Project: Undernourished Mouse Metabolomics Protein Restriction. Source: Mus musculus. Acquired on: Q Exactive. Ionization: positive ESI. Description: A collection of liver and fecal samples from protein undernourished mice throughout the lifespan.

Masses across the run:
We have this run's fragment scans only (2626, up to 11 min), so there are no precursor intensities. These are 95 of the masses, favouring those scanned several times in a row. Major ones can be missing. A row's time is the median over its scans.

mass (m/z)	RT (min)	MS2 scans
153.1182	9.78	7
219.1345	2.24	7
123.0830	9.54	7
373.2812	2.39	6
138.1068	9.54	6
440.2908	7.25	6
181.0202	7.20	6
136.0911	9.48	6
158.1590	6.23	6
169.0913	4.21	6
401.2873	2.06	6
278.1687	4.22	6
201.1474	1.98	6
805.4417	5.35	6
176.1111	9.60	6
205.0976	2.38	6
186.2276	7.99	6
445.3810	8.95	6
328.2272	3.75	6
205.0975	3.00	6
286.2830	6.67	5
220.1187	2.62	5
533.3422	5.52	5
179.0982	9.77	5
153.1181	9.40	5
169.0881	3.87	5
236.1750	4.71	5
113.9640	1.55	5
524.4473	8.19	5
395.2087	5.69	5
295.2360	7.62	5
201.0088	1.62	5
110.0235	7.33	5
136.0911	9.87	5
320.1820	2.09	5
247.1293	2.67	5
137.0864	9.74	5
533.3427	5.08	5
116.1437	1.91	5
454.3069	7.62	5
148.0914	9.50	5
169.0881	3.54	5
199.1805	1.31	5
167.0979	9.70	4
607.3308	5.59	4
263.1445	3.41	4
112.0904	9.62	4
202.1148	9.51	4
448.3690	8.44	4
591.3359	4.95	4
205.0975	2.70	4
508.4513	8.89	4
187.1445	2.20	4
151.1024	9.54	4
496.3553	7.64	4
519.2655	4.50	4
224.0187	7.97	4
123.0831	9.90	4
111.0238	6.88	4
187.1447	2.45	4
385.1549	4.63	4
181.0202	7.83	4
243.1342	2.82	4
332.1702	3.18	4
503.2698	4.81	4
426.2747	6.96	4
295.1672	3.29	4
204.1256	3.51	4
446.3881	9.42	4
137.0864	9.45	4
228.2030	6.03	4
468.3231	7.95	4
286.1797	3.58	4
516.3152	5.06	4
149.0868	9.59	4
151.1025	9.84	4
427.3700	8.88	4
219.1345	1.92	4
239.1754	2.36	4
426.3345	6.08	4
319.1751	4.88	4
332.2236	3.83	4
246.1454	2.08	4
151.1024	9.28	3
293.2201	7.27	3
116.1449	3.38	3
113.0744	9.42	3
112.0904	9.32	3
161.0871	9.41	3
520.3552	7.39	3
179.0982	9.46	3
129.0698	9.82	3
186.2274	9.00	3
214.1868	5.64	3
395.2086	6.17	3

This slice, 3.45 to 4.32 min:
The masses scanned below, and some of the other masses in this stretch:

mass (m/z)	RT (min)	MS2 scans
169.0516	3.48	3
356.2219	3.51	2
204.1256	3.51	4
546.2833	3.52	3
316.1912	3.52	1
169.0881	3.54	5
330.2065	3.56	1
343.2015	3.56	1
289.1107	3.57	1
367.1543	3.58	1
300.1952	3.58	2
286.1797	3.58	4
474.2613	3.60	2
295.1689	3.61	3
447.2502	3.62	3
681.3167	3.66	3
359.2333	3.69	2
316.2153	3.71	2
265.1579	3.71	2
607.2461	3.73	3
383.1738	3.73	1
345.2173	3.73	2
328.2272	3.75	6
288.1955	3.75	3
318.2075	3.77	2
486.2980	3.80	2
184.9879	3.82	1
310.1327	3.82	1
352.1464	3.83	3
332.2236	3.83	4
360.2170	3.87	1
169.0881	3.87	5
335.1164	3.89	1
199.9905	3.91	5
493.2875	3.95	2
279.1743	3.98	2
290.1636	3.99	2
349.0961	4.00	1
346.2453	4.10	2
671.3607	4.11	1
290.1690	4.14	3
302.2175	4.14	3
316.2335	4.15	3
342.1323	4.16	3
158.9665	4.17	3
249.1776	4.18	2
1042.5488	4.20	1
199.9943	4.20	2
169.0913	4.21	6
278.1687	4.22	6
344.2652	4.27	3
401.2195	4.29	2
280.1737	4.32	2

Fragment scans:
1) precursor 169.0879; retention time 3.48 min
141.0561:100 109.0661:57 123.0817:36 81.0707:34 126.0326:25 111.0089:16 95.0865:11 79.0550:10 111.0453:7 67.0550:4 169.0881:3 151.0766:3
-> Mass differences fit C2H4 to 141.0561, CH2O2 to 123.0817, C2H4O2 to 109.0661, C2H2O3 to 95.0865. Formula: undetermined. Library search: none.

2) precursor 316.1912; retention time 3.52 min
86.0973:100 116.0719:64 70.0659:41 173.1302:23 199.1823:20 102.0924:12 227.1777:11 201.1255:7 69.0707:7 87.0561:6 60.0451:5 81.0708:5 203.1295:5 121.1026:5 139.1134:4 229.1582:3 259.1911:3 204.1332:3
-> Tentative composition C19H26NO3+. This spectrum alone may not be enough to confirm it.
Candidates for C19H25NO3 [M+H]+, with the chance of each:
  Aculene A, CCC1=CC(=O)C2(C)C1=CC=C(C)CC2OC(=O)C1CCCN1, p=21%
  something else, p=79%
Annotated peaks:
  60.0451 C2H6NO+
  69.0707 C5H9+
  70.0659 C4H8N+
  81.0708 C6H9+
  86.0973 C5H12N+

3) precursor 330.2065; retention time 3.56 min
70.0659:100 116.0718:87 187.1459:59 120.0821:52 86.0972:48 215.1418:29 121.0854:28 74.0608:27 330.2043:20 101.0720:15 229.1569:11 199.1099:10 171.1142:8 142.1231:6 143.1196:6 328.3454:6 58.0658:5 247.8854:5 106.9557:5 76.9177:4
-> Tentative composition C20H28NO3+.

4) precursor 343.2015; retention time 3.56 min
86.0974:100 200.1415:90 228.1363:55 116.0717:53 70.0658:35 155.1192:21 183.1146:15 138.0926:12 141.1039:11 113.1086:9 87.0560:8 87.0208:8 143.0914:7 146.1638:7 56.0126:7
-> Low-mass fragments fit 87.0560 C3H7N2O+, 70.0658 C4H8N+, 56.0126 C2H2NO+. Formula: undetermined. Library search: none.

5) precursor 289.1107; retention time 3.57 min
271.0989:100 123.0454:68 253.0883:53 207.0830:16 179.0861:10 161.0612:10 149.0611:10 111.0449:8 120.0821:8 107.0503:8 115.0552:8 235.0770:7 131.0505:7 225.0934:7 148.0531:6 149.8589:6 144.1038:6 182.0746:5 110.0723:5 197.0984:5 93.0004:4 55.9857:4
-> Mass differences fit H2O to 271.0989, 2 H2O to 253.0883. Formula: undetermined. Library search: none.

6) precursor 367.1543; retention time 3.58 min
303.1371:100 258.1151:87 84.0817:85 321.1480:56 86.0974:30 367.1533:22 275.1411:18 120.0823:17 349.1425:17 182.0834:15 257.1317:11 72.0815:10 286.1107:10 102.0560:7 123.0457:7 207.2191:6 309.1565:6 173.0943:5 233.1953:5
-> Mass differences fit H2O to 349.1425, CH2O2 to 321.1480, CH2O2 + H2O to 303.1371. Formula: undetermined. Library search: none.

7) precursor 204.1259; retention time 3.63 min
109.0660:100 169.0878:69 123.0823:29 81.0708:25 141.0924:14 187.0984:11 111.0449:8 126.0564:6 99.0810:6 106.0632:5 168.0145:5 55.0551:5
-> Mass differences fit NH3 to 187.0984, H2O + NH3 to 169.0878. Formula: undetermined. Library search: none.

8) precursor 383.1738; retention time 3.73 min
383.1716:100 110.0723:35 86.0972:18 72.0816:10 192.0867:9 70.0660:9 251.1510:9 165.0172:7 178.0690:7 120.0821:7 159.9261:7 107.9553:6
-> Tentative composition C20H28KN2O3+. This ion alone may not settle the call.
Annotated peaks:
  70.0660 C4H8N+
  72.0816 C4H10N+
  86.0972 C5H12N+
  251.1510 C12H24KN2O+
  383.1716 precursor

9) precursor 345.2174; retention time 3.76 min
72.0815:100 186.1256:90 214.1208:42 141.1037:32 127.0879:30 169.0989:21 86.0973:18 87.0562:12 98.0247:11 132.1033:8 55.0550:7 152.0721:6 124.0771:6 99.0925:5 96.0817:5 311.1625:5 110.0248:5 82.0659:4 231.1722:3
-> Likely formula C20H28N2O3 ([M+H]+, ion C20H29N2O3+). A better scan would help confirm this.
Annotated peaks:
  55.0550 C4H7+
  72.0815 C4H10N+
  82.0659 C5H8N+
  86.0973 C5H12N+
  87.0562 C3H7N2O+
  96.0817 C6H10N+
  99.0925 C5H11N2+

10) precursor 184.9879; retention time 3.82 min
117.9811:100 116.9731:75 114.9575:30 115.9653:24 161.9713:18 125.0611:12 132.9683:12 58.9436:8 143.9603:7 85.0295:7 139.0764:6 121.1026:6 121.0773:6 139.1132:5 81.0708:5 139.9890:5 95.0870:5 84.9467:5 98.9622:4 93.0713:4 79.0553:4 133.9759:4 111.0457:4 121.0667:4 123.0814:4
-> Reads as inorganic or metal-containing ion.

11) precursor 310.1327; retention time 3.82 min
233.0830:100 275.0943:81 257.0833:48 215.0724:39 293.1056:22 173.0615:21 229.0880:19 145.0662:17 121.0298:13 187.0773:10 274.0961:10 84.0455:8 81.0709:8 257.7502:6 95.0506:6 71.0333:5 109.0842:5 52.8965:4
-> Ion formula C12H24NO6S+; adduct and structure open. A better scan would help confirm this.

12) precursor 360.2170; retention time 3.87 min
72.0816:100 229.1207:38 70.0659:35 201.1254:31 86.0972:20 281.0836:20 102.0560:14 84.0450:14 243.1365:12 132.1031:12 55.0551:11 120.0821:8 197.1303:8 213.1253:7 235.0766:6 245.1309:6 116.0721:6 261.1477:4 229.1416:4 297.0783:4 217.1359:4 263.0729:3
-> Tentative composition C21H30NO4+. This spectrum alone may not be enough to confirm it.
Annotated peaks:
  55.0551 C4H7+
  70.0659 C4H8N+
  72.0816 C4H10N+
  84.0450 C4H6NO+
  86.0972 C5H12N+
  102.0560 C4H8NO2+
  261.1477 C16H21O3+

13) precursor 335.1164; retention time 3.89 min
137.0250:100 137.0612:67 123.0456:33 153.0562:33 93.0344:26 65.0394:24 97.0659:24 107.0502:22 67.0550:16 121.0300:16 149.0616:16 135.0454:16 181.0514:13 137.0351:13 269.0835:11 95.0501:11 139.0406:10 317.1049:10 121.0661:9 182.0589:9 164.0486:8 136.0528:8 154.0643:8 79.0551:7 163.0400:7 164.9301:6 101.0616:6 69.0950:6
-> Formula: undetermined. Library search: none.

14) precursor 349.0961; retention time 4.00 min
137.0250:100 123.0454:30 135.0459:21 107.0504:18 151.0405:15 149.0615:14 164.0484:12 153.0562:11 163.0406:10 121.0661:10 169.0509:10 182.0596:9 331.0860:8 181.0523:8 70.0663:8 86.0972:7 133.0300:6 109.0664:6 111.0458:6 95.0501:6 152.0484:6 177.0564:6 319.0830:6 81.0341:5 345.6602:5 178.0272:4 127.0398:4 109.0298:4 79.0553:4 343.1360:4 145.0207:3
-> Low-mass fragments fit 169.0509 C9H5N4+. Formula: undetermined. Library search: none.

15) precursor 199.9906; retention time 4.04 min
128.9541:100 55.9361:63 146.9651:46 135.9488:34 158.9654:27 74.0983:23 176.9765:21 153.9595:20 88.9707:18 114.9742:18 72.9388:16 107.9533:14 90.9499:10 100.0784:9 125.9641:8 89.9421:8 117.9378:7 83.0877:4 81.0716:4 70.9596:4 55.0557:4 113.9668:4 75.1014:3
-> Reads as inorganic or metal-containing ion.

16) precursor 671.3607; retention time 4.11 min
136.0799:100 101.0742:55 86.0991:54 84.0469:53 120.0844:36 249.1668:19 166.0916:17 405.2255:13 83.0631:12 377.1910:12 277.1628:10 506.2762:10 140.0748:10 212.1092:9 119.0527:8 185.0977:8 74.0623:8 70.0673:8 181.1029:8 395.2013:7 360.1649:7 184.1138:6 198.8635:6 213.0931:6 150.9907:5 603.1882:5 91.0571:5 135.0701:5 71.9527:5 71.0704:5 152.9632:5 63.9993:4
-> Tentative composition C30H51N6O11+. This ion alone may not settle the call. Some main peaks are unassigned, so the spectrum may be mixed.

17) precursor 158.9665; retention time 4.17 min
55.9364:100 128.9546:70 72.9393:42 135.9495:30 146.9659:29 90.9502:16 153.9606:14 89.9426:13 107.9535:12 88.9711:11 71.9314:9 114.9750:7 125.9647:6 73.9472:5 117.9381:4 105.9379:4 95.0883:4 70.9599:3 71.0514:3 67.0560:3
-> Reads as salt cluster ion.

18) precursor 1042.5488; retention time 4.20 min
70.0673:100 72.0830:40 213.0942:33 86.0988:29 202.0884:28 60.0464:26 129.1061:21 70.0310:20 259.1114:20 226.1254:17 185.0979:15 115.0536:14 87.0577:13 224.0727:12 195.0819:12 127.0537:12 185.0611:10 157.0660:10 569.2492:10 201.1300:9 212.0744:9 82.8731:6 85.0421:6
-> Low-mass fragments fit 127.0537 C10H7+, 115.0536 C9H7+. Formula: undetermined. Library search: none.

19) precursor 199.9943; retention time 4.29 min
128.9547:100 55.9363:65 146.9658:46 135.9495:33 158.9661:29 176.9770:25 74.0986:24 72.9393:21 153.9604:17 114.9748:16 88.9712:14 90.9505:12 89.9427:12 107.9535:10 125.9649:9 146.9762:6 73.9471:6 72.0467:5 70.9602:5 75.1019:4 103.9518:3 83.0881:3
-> Reads as inorganic or metal-containing ion.

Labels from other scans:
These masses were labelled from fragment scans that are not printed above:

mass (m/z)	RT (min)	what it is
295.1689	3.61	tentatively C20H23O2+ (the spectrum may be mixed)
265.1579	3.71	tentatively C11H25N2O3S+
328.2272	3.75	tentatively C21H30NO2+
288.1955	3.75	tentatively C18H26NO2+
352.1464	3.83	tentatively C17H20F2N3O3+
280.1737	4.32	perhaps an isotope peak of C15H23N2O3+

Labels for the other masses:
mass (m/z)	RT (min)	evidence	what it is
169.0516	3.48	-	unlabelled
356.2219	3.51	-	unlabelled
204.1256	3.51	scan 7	unlabelled
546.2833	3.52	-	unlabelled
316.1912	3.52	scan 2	tentatively C19H26NO3+
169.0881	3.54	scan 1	unlabelled
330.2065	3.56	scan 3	tentatively C20H28NO3+
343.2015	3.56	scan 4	unlabelled
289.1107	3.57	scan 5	unlabelled
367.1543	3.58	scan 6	unlabelled
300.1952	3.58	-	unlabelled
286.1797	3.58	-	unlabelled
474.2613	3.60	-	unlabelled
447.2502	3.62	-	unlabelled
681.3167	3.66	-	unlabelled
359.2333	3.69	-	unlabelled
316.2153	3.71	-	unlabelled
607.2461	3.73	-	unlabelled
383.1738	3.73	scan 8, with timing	probably [M+K]+ of the molecule that gives 345.2173 (C20H28N2O3)
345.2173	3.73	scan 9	probably C20H28N2O3 [M+H]+
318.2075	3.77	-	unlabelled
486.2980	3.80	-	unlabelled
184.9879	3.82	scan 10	probably an inorganic or metal-containing ion
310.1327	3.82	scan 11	probably C12H24NO6S+
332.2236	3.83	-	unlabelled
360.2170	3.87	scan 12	tentatively C21H30NO4+
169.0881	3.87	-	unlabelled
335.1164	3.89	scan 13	unlabelled
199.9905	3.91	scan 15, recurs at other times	probably an inorganic or metal-containing ion (perhaps background, or a peak's tail)
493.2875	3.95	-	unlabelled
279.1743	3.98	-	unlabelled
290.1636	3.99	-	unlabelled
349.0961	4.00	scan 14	unlabelled
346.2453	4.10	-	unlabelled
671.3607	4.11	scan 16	tentatively C30H51N6O11+ (the spectrum may be mixed)
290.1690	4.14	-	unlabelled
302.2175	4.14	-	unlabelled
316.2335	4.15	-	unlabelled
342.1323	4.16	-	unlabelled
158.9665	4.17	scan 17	probably a salt cluster ion
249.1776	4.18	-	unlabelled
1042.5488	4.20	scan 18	unlabelled
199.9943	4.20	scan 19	probably an inorganic or metal-containing ion
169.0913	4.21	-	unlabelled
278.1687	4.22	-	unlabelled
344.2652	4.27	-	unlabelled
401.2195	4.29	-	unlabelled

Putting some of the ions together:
- At 3.73 min, 2 masses probably come from one molecule, C20H28N2O3: 345.2173 [M+H]+ and 383.1738 [M+K]+.